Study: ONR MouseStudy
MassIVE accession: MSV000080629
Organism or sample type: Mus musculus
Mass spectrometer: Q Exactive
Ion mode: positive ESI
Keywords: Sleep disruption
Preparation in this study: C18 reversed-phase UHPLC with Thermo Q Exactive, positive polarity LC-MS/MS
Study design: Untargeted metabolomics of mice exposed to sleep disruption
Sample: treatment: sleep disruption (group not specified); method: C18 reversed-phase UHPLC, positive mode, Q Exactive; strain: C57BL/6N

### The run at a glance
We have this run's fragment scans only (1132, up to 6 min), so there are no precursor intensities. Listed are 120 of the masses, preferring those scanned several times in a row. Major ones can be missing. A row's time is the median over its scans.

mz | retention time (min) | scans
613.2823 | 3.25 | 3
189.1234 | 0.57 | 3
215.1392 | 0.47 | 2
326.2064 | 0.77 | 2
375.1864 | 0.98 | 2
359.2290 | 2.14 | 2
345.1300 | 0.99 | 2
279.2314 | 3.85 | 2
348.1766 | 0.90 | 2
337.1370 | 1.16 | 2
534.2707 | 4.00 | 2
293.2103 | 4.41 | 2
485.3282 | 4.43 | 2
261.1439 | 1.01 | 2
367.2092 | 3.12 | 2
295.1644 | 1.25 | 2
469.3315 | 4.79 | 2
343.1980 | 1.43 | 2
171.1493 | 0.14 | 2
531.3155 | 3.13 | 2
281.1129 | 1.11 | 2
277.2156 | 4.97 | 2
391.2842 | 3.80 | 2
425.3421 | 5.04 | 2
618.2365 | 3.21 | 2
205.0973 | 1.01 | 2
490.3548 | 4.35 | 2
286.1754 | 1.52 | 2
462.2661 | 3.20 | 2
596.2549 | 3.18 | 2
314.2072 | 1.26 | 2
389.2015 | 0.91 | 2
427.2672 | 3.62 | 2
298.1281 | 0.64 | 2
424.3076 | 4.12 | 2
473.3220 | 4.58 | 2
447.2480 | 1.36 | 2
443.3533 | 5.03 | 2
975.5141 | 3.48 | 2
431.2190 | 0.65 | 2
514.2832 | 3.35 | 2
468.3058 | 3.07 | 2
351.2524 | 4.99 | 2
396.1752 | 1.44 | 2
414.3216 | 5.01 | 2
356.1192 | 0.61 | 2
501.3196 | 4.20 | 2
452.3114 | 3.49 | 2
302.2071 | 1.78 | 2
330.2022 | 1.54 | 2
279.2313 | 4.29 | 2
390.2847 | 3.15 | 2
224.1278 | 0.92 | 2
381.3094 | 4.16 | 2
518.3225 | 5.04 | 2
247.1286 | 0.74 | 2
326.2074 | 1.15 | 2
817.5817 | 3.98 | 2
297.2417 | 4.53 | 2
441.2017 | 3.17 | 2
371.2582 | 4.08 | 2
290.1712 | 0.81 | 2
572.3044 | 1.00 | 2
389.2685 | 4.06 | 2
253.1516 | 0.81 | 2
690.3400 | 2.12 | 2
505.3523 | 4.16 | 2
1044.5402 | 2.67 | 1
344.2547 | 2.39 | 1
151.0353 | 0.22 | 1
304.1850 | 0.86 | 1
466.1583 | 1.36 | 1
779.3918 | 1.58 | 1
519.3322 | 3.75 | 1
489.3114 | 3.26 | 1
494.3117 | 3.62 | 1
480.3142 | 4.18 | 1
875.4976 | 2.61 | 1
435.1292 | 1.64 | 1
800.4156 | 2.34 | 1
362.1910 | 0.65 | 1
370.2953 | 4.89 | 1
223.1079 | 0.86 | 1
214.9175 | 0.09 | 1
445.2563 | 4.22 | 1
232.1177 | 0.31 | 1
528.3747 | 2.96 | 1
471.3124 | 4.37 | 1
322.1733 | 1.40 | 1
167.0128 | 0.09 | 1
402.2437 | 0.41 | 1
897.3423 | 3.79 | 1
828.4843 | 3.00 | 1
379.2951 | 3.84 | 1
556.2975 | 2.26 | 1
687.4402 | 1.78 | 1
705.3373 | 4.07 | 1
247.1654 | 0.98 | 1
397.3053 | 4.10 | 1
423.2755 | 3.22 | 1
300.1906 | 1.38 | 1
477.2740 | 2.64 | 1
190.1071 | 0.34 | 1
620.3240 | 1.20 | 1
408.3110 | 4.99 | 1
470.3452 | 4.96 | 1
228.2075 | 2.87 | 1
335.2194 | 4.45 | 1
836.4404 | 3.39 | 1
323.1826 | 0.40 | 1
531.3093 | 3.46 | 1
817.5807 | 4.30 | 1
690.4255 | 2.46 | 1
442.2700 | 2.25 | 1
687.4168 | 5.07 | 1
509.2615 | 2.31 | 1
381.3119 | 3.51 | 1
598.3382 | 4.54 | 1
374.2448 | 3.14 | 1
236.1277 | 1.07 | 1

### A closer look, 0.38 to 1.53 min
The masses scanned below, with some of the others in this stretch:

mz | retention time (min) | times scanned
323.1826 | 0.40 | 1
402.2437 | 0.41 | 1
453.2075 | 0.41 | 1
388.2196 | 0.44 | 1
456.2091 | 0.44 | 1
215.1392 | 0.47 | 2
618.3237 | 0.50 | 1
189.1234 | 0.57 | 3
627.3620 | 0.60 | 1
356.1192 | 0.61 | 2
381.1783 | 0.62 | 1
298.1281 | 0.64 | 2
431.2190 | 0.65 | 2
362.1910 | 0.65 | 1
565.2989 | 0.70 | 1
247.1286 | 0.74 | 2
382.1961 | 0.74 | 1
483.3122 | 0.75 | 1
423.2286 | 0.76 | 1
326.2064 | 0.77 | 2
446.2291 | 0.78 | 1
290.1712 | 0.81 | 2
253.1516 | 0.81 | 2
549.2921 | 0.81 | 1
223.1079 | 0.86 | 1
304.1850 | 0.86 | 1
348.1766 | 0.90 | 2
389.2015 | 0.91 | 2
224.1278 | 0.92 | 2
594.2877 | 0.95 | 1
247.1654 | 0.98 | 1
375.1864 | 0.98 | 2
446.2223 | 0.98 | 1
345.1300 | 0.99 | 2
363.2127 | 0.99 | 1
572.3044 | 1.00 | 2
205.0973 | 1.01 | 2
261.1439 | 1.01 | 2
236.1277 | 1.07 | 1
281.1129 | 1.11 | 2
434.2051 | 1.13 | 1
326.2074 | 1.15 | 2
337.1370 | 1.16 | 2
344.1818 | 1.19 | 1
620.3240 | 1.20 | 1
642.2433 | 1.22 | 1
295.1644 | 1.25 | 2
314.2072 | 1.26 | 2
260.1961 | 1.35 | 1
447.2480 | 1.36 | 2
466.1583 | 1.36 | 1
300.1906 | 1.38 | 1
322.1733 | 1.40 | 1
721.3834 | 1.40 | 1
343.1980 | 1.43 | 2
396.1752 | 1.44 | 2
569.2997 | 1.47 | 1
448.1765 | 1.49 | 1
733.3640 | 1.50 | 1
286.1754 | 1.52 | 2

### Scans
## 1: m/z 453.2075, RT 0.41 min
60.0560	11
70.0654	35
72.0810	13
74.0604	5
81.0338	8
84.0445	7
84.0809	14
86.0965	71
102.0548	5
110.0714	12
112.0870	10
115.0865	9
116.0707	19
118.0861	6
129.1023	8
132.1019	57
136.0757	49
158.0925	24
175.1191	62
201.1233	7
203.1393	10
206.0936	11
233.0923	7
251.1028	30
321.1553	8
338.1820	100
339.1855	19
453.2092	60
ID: Tentatively Asp-Tyr-Arg, NC(N)=NCCCC(NC(=O)C(Cc1ccc(O)cc1)NC(=O)C(N)CC(=O)O)C(=O)O or a related isomer (C19H28N6O7, [M+H]+). (p = 0.52). Likely class: Polypeptides.
Peaks:
453.2092 = C19H29N6O7+ precursor
338.1820 = C15H24N5O4+
321.1553 = C15H21N4O4+
251.1028 = C12H15N2O4+
233.0923 = C12H13N2O3+
206.0936 = C12H14O3+•
203.1393 = C9H19N2O3+
201.1233 = C9H17N2O3+
175.1191 = C6H15N4O2+
158.0925 = C6H12N3O2+
136.0757 = C8H10NO+
132.1019 = C6H14NO2+
129.1023 = C6H13N2O+
118.0861 = C5H12NO2+
116.0707 = C5H10NO2+
115.0865 = C5H11N2O+
112.0870 = C5H10N3+
110.0714 = C5H8N3+
102.0548 = C4H8NO2+
86.0965 = C5H12N+
84.0809 = C5H10N+
84.0445 = C4H6NO+
81.0338 = C5H5O+
74.0604 = C3H8NO+
72.0810 = C4H10N+
70.0654 = C4H8N+
Structure candidates for C19H28N6O7 [M+H]+, most likely first:
Asp-Tyr-Arg, NC(N)=NCCCC(NC(=O)C(Cc1ccc(O)cc1)NC(=O)C(N)CC(=O)O)C(=O)O (6%)
Asp-Arg-Tyr, NC(N)=NCCCC(NC(=O)C(N)CC(=O)O)C(=O)NC(Cc1ccc(O)cc1)C(=O)O (4%)
not listed (90%)

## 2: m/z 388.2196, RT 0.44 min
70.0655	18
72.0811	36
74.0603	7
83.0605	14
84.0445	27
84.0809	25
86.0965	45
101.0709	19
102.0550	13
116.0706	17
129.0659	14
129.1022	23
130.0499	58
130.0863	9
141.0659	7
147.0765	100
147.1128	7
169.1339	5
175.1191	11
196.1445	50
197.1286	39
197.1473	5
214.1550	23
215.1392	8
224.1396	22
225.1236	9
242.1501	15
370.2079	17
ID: Tentatively Gln-Leu-Gln, CC(C)CC(NC(=O)C(N)CCC(N)=O)C(=O)NC(CCC(N)=O)C(=O)O or a related isomer (C16H29N5O6, [M+H]+). (p = 0.51).
Peaks:
370.2079 = C16H28N5O5+ loss of H2O
242.1501 = C11H20N3O3+
225.1236 = C11H17N2O3+
224.1396 = C11H18N3O2+
215.1392 = C10H19N2O3+
214.1550 = C10H20N3O2+
197.1286 = C10H17N2O2+
196.1445 = C10H18N3O+
175.1191 = C6H15N4O2+
169.1339 = C9H17N2O+
147.1128 = C6H15N2O2+
147.0765 = C5H11N2O3+
141.0659 = C6H9N2O2+
130.0863 = C6H12NO2+
130.0499 = C5H8NO3+
129.1022 = C6H13N2O+
129.0659 = C5H9N2O2+
116.0706 = C5H10NO2+
102.0550 = C4H8NO2+
101.0709 = C4H9N2O+
86.0965 = C5H12N+
84.0809 = C5H10N+
84.0445 = C4H6NO+
83.0605 = C4H7N2+
74.0603 = C3H8NO+
72.0811 = C4H10N+
70.0655 = C4H8N+
Structure candidates for C16H29N5O6 [M+H]+, most likely first:
Gln-Leu-Gln, CC(C)CC(NC(=O)C(N)CCC(N)=O)C(=O)NC(CCC(N)=O)C(=O)O (15%)
not listed (85%)

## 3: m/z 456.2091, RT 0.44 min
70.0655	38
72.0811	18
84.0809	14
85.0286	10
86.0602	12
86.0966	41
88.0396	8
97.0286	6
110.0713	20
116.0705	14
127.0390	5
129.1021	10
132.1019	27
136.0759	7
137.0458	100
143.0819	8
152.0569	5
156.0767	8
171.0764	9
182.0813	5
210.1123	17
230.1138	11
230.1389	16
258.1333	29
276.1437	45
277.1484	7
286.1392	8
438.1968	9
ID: Likely formula C18H33NO12 ([M+H]+, ion C18H34NO12+). (p = 0.94).
Peaks:
438.1968 = C18H32NO11+ loss of H2O
276.1437 = C12H22NO6+
258.1333 = C12H20NO5+
230.1389 = C11H20NO4+
210.1123 = C11H16NO3+
182.0813 = C9H12NO3+
136.0759 = C8H10NO+
132.1019 = C6H14NO2+
127.0390 = C6H7O3+
116.0705 = C5H10NO2+
97.0286 = C5H5O2+
88.0396 = C3H6NO2+
86.0966 = C5H12N+
86.0602 = C4H8NO+
85.0286 = C4H5O2+
84.0809 = C5H10N+
72.0811 = C4H10N+
70.0655 = C4H8N+
Structure candidates for C18H33NO12 [M+H]+, most likely first:
CC(C)CC(NCC1(O)OC(CO)C(OC2OC(CO)C(O)C(O)C2O)C1O)C(=O)O (10%)
CC(C)CC(NCC1(O)OCC(O)C(OC2OC(CO)C(O)C(O)C2O)C1O)C(=O)O (8%)
not listed (82%)

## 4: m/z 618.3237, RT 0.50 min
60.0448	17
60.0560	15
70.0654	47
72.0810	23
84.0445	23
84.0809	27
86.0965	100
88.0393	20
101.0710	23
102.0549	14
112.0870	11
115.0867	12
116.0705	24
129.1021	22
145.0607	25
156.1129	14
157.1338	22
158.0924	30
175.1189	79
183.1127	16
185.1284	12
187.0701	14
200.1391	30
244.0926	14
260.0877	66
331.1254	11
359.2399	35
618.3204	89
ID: Fragments with one fitting formula: 158.0924 C6H12N3O2+, 157.1338 C8H17N2O+, 156.1129 C7H14N3O+, 145.0607 C5H9N2O3+, 129.1021 C6H13N2O+, 116.0705 C5H10NO2+, 115.0867 C5H11N2O+, 112.0870 C5H10N3+, 102.0549 C4H8NO2+, 101.0710 C4H9N2O+, 88.0393 C3H6NO2+, 86.0965 C5H12N+, 84.0809 C5H10N+, 84.0445 C4H6NO+, 72.0810 C4H10N+, 70.0654 C4H8N+, 60.0448 C2H6NO+. Often a marker: 86.0965 (leucine or isoleucine immonium), 84.0809 (lysine or pipecolate immonium), 84.0445 (glutamate or glutamine fragment); isomers are possible. Formula: undetermined. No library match.

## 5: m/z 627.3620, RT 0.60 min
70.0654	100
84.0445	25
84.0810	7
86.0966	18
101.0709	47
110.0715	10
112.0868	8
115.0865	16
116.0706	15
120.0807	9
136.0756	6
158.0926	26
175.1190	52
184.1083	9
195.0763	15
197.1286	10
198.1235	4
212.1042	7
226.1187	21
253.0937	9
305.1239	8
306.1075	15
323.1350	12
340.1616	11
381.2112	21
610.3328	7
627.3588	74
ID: Fragments with one fitting formula: 158.0926 C6H12N3O2+, 136.0756 C8H10NO+, 120.0807 C8H10N+, 116.0706 C5H10NO2+, 115.0865 C5H11N2O+, 112.0868 C5H10N3+, 101.0709 C4H9N2O+, 86.0966 C5H12N+, 84.0810 C5H10N+, 84.0445 C4H6NO+, 70.0654 C4H8N+. Often a marker: 86.0966 (leucine or isoleucine immonium), 84.0445 (glutamate or glutamine fragment), 70.0654 (proline immonium); isomers are possible. Formula candidates: C30H51N4O10+, score 0.08. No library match.

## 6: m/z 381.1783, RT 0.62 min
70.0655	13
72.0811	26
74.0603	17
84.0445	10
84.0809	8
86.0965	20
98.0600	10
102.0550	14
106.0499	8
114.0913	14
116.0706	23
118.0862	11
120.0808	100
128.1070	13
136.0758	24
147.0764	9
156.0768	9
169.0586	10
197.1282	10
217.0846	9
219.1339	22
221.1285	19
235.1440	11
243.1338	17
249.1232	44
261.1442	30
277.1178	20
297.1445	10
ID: Fragments with one fitting formula: 156.0768 C6H10N3O2+, 147.0764 C5H11N2O3+, 136.0758 C8H10NO+, 128.1070 C7H14NO+, 120.0808 C8H10N+, 118.0862 C5H12NO2+, 116.0706 C5H10NO2+, 114.0913 C6H12NO+, 106.0499 C3H8NO3+, 102.0550 C4H8NO2+, 98.0600 C5H8NO+, 86.0965 C5H12N+, 84.0809 C5H10N+, 84.0445 C4H6NO+, 74.0603 C3H8NO+, 72.0811 C4H10N+, 70.0655 C4H8N+. Often a marker: 136.0758 (tyrosine immonium), 120.0808 (phenylalanine immonium), 86.0965 (leucine or isoleucine immonium); isomers are possible. Formula: undetermined. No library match.

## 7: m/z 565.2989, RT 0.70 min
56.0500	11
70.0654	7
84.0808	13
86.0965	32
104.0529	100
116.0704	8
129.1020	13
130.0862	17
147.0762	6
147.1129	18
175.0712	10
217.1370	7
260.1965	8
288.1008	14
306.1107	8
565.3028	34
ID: Fragments with one fitting formula: 147.1129 C6H15N2O2+, 147.0762 C5H11N2O3+, 130.0862 C6H12NO2+, 129.1020 C6H13N2O+, 116.0704 C5H10NO2+, 86.0965 C5H12N+, 84.0808 C5H10N+, 70.0654 C4H8N+, 56.0500 C3H6N+. Often a marker: 86.0965 (leucine or isoleucine immonium); isomers are possible. Formula: undetermined. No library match.

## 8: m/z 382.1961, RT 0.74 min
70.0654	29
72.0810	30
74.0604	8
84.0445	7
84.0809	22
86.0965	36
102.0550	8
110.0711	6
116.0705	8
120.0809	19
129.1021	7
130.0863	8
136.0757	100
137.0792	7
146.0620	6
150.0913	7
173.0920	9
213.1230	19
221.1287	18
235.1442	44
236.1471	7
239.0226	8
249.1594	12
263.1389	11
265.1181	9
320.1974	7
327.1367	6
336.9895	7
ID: Ion formula probably C16H29N3NaO6+. Another ion of the same compound would help confirm this. (p = 0.71).
Peaks:
265.1181 = C13H17N2O4+
263.1389 = C14H19N2O3+
249.1594 = C14H21N2O2+
235.1442 = C13H19N2O2+
221.1287 = C12H17N2O2+
213.1230 = C10H17N2O3+
173.0920 = C7H13N2O3+
150.0913 = C9H12NO+
136.0757 = C8H10NO+
130.0863 = C6H12NO2+
129.1021 = C6H13N2O+
120.0809 = C8H10N+
116.0705 = C5H10NO2+
110.0711 = C5H8N3+
102.0550 = C4H8NO2+
86.0965 = C5H12N+
84.0809 = C5H10N+
84.0445 = C4H6NO+
74.0604 = C3H8NO+
72.0810 = C4H10N+
70.0654 = C4H8N+

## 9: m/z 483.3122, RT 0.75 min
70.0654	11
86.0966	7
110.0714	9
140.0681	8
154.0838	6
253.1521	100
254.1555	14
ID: Ion formula probably C22H44N4NaO6+. (p = 0.88).
Peaks:
253.1521 = C11H22N2NaO3+
154.0838 = C6H13NNaO2+
140.0681 = C5H11NNaO2+
110.0714 = C5H8N3+
86.0966 = C5H12N+
70.0654 = C4H8N+

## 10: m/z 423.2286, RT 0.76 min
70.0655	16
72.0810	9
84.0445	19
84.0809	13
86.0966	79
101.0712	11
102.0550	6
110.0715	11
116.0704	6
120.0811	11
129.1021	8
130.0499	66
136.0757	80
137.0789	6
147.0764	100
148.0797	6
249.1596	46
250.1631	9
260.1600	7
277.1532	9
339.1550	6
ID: Fragments with one fitting formula: 147.0764 C5H11N2O3+, 136.0757 C8H10NO+, 130.0499 C5H8NO3+, 129.1021 C6H13N2O+, 120.0811 C8H10N+, 116.0704 C5H10NO2+, 102.0550 C4H8NO2+, 101.0712 C4H9N2O+, 86.0966 C5H12N+, 84.0809 C5H10N+, 84.0445 C4H6NO+, 72.0810 C4H10N+, 70.0655 C4H8N+. Often a marker: 136.0757 (tyrosine immonium), 86.0966 (leucine or isoleucine immonium), 84.0445 (glutamate or glutamine fragment); isomers are possible. Formula: undetermined. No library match.

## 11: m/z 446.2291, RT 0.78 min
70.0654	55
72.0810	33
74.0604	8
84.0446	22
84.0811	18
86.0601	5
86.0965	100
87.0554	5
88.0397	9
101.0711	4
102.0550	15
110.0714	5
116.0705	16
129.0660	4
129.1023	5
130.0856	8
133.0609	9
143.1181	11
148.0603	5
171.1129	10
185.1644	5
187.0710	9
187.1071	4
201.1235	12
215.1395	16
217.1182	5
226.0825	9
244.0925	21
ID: Fragments with one fitting formula: 171.1129 C8H15N2O2+, 143.1181 C7H15N2O+, 116.0705 C5H10NO2+, 102.0550 C4H8NO2+, 88.0397 C3H6NO2+, 86.0965 C5H12N+, 86.0601 C4H8NO+, 84.0811 C5H10N+, 84.0446 C4H6NO+, 74.0604 C3H8NO+, 72.0810 C4H10N+, 70.0654 C4H8N+. Often a marker: 86.0965 (leucine or isoleucine immonium), 84.0811 (lysine or pipecolate immonium), 84.0446 (glutamate or glutamine fragment); isomers are possible. Formula candidates: C23H32N3O6+, score 0.24. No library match.

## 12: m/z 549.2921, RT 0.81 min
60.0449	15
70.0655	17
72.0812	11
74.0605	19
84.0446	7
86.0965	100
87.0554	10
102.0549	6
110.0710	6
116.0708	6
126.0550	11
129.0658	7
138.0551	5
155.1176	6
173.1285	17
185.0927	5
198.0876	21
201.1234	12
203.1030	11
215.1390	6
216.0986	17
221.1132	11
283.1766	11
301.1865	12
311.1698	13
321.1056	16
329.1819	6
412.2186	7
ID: Fragments with one fitting formula: 173.1285 C8H17N2O2+, 138.0551 C7H8NO2+, 129.0658 C5H9N2O2+, 126.0550 C6H8NO2+, 116.0708 C5H10NO2+, 110.0710 C5H8N3+, 102.0549 C4H8NO2+, 87.0554 C3H7N2O+, 86.0965 C5H12N+, 84.0446 C4H6NO+, 74.0605 C3H8NO+, 72.0812 C4H10N+, 70.0655 C4H8N+, 60.0449 C2H6NO+. Often a marker: 86.0965 (leucine or isoleucine immonium), 70.0655 (proline immonium); isomers are possible. Formula candidates: C27H41N4O8+, score 0.10. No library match.

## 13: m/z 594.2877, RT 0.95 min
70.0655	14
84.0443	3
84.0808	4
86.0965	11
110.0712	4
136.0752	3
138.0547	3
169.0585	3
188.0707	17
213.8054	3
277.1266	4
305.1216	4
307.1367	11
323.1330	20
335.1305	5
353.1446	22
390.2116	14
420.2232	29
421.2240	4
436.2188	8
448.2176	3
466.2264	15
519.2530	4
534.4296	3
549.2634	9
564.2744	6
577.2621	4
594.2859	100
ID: Likely formula C24H41N7O9 ([M+Na]+, ion C24H41N7NaO9+). Another ion of the same compound would help confirm this. (p = 0.76).
Peaks:
594.2859 = C24H41N7NaO9+ precursor
564.2744 = C23H39N7NaO8+ loss of CH2O
549.2634 = C23H38N6NaO8+ loss of CH3NO
519.2530 = C22H36N6NaO7+ loss of C2H5NO2
188.0707 = C11H10NO2+
169.0585 = C5H10N2NaO3+
138.0547 = C7H8NO2+
136.0752 = C8H10NO+
110.0712 = C5H8N3+
86.0965 = C5H12N+
84.0808 = C5H10N+
84.0443 = C4H6NO+
70.0655 = C4H8N+

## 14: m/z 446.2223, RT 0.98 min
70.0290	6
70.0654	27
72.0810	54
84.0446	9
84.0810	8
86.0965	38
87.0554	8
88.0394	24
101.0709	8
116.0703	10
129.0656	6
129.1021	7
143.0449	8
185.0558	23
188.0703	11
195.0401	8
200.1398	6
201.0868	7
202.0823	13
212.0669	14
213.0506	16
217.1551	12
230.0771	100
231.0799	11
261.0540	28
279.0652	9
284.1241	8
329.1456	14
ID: Ion formula probably C18H32N5O8+. This scan alone may not settle the call. (p = 0.65).
Peaks:
329.1456 = C13H21N4O6+
284.1241 = C12H18N3O5+
230.0771 = C8H12N3O5+
217.1551 = C10H21N2O3+
213.0506 = C8H9N2O5+
212.0669 = C8H10N3O4+
202.0823 = C7H12N3O4+
201.0868 = C8H13N2O4+
200.1398 = C9H18N3O2+
195.0401 = C8H7N2O4+
188.0703 = C11H10NO2+
185.0558 = C7H9N2O4+
143.0449 = C5H7N2O3+
129.1021 = C6H13N2O+
129.0656 = C5H9N2O2+
116.0703 = C5H10NO2+
101.0709 = C4H9N2O+
88.0394 = C3H6NO2+
87.0554 = C3H7N2O+
86.0965 = C5H12N+
84.0810 = C5H10N+
84.0446 = C4H6NO+
72.0810 = C4H10N+
70.0654 = C4H8N+
70.0290 = C3H4NO+

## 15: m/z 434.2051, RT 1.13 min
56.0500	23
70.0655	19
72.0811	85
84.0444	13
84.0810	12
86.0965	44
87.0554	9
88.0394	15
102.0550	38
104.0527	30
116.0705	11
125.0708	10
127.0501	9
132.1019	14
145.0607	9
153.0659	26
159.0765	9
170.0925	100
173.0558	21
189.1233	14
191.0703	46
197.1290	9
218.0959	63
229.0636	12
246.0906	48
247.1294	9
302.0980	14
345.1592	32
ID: Fragments with one fitting formula: 173.0558 C6H9N2O4+, 170.0925 C7H12N3O2+, 159.0765 C6H11N2O3+, 153.0659 C7H9N2O2+, 145.0607 C5H9N2O3+, 132.1019 C6H14NO2+, 127.0501 C5H7N2O2+, 125.0708 C6H9N2O+, 116.0705 C5H10NO2+, 102.0550 C4H8NO2+, 88.0394 C3H6NO2+, 87.0554 C3H7N2O+, 86.0965 C5H12N+, 84.0810 C5H10N+, 84.0444 C4H6NO+, 72.0811 C4H10N+, 70.0655 C4H8N+, 56.0500 C3H6N+. Often a marker: 86.0965 (leucine or isoleucine immonium), 70.0655 (proline immonium); isomers are possible. Formula: undetermined. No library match.

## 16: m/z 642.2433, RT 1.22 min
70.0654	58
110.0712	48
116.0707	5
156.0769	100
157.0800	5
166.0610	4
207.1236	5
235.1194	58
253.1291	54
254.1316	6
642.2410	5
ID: Fragments with one fitting formula: 156.0769 C6H10N3O2+, 116.0707 C5H10NO2+, 110.0712 C5H8N3+, 70.0654 C4H8N+. Often a marker: 110.0712 (histidine immonium), 70.0654 (proline immonium); isomers are possible. Formula: undetermined. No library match.

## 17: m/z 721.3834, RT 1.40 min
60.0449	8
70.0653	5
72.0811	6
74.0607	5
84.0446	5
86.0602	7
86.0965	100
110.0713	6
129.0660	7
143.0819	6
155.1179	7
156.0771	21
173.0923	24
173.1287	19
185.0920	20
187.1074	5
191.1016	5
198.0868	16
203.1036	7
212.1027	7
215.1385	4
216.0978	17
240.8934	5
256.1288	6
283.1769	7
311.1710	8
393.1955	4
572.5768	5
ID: Fragments with one fitting formula: 173.1287 C8H17N2O2+, 173.0923 C7H13N2O3+, 155.1179 C8H15N2O+, 143.0819 C6H11N2O2+, 129.0660 C5H9N2O2+, 110.0713 C5H8N3+, 86.0965 C5H12N+, 86.0602 C4H8NO+, 74.0607 C3H8NO+, 72.0811 C4H10N+, 60.0449 C2H6NO+. Often a marker: 86.0965 (leucine or isoleucine immonium); isomers are possible. Formula: undetermined. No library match.

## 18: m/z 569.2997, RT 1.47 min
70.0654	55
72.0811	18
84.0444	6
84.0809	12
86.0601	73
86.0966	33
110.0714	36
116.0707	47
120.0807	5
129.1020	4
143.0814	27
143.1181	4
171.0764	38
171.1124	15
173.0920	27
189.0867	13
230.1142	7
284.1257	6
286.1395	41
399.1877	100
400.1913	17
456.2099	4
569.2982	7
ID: Fragments with one fitting formula: 173.0920 C7H13N2O3+, 171.0764 C7H11N2O3+, 143.0814 C6H11N2O2+, 116.0707 C5H10NO2+, 110.0714 C5H8N3+, 86.0966 C5H12N+, 86.0601 C4H8NO+, 84.0809 C5H10N+, 84.0444 C4H6NO+, 72.0811 C4H10N+, 70.0654 C4H8N+. Often a marker: 110.0714 (histidine immonium), 86.0966 (leucine or isoleucine immonium), 70.0654 (proline immonium); isomers are possible. Formula: undetermined. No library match.

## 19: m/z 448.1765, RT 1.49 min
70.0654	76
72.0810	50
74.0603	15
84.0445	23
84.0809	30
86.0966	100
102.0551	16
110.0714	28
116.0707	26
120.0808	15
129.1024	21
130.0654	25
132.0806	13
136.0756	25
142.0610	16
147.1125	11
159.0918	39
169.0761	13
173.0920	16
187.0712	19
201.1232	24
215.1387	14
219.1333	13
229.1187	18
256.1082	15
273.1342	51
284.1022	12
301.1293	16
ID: Fragments with one fitting formula: 173.0920 C7H13N2O3+, 159.0918 C10H11N2+, 147.1125 C6H15N2O2+, 142.0610 C5H8N3O2+, 136.0756 C8H10NO+, 132.0806 C9H10N+, 130.0654 C9H8N+, 129.1024 C6H13N2O+, 120.0808 C8H10N+, 116.0707 C5H10NO2+, 110.0714 C5H8N3+, 102.0551 C4H8NO2+, 86.0966 C5H12N+, 84.0809 C5H10N+, 84.0445 C4H6NO+, 74.0603 C3H8NO+, 72.0810 C4H10N+, 70.0654 C4H8N+. Often a marker: 159.0918 (tryptophan immonium), 136.0756 (tyrosine immonium), 130.0654 (indole methylene); isomers are possible. Formula: undetermined. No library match.

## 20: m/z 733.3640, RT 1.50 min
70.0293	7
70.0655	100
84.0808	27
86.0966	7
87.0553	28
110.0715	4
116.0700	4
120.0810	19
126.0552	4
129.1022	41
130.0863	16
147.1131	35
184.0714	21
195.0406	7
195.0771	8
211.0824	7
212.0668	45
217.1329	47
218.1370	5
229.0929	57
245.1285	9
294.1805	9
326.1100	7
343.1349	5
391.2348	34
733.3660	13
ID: Fragments with one fitting formula: 147.1131 C6H15N2O2+, 130.0863 C6H12NO2+, 129.1022 C6H13N2O+, 120.0810 C8H10N+, 87.0553 C3H7N2O+, 86.0966 C5H12N+, 84.0808 C5H10N+, 70.0655 C4H8N+, 70.0293 C3H4NO+. Often a marker: 120.0810 (phenylalanine immonium), 84.0808 (lysine or pipecolate immonium), 70.0655 (proline immonium); isomers are possible. Formula: undetermined. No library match.

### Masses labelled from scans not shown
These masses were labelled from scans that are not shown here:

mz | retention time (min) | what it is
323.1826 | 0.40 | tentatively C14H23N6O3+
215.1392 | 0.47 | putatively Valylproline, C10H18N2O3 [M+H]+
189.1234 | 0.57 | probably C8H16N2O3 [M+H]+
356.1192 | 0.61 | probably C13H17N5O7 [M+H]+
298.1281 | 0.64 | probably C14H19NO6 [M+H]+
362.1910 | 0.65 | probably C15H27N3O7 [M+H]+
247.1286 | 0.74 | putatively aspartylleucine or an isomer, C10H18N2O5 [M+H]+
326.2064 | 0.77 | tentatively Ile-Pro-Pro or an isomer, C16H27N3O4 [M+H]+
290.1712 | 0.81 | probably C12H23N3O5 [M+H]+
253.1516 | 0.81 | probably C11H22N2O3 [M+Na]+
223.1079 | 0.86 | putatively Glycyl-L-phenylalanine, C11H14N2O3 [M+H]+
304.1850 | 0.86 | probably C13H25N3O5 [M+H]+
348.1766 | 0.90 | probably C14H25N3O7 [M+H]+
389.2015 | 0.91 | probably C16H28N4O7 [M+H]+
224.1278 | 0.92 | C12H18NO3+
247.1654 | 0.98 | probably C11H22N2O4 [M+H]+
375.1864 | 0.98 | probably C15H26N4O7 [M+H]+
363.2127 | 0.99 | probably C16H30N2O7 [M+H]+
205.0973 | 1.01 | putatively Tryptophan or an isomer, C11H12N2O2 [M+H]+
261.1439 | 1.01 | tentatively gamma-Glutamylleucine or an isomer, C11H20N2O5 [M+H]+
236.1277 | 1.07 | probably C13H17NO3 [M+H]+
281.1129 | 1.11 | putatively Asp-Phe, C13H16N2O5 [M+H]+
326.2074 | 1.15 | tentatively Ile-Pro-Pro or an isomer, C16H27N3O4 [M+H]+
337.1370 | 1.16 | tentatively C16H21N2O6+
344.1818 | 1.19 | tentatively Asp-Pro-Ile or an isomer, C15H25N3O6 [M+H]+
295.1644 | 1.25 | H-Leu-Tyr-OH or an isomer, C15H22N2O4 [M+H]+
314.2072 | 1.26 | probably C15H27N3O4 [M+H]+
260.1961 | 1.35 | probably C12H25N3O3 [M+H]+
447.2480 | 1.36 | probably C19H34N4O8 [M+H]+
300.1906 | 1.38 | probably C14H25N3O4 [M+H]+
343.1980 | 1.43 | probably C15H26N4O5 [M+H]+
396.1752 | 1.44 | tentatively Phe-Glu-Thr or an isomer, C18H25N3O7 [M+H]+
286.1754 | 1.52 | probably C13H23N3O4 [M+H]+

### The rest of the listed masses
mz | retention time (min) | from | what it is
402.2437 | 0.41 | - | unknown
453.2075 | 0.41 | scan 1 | tentatively Asp-Tyr-Arg or an isomer, C19H28N6O7 [M+H]+
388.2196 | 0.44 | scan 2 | tentatively Gln-Leu-Gln or an isomer, C16H29N5O6 [M+H]+
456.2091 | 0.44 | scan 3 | probably C18H33NO12 [M+H]+
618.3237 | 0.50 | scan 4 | unknown
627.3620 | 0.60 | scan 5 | unknown
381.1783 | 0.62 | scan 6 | unknown
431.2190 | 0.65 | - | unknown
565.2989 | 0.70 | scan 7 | unknown
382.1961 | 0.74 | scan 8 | tentatively C16H29N3NaO6+
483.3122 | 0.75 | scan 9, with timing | probably [2M+Na]+ of the molecule that gives 253.1516 (C11H22N2O3)
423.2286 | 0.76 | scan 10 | unknown
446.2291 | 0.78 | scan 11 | unknown
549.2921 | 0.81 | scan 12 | unknown
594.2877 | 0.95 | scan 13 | probably C24H41N7O9 [M+Na]+
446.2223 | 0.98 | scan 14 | tentatively C18H32N5O8+
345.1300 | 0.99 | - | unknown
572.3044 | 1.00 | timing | probably [M+H]+ of the molecule that gives 594.2877 (C24H41N7O9)
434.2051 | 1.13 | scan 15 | unknown
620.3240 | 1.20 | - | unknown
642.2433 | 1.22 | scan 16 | unknown
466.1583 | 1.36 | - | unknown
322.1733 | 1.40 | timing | probably [M+Na]+ of the molecule that gives 300.1906 (C14H25N3O4)
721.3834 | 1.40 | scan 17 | unknown
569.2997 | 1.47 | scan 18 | unknown
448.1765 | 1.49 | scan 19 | unknown
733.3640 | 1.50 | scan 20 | unknown

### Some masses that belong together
- At 0.81 min, 2 masses probably come from one molecule, C11H22N2O3: 253.1516 [M+Na]+ and 483.3122 [2M+Na]+.
- At 0.95 min, 2 masses probably come from one molecule, C24H41N7O9: 594.2877 [M+Na]+ and 572.3044 [M+H]+.
- At 1.38 min, 2 masses probably come from one molecule, C14H25N3O4: 300.1906 [M+H]+ and 322.1733 [M+Na]+.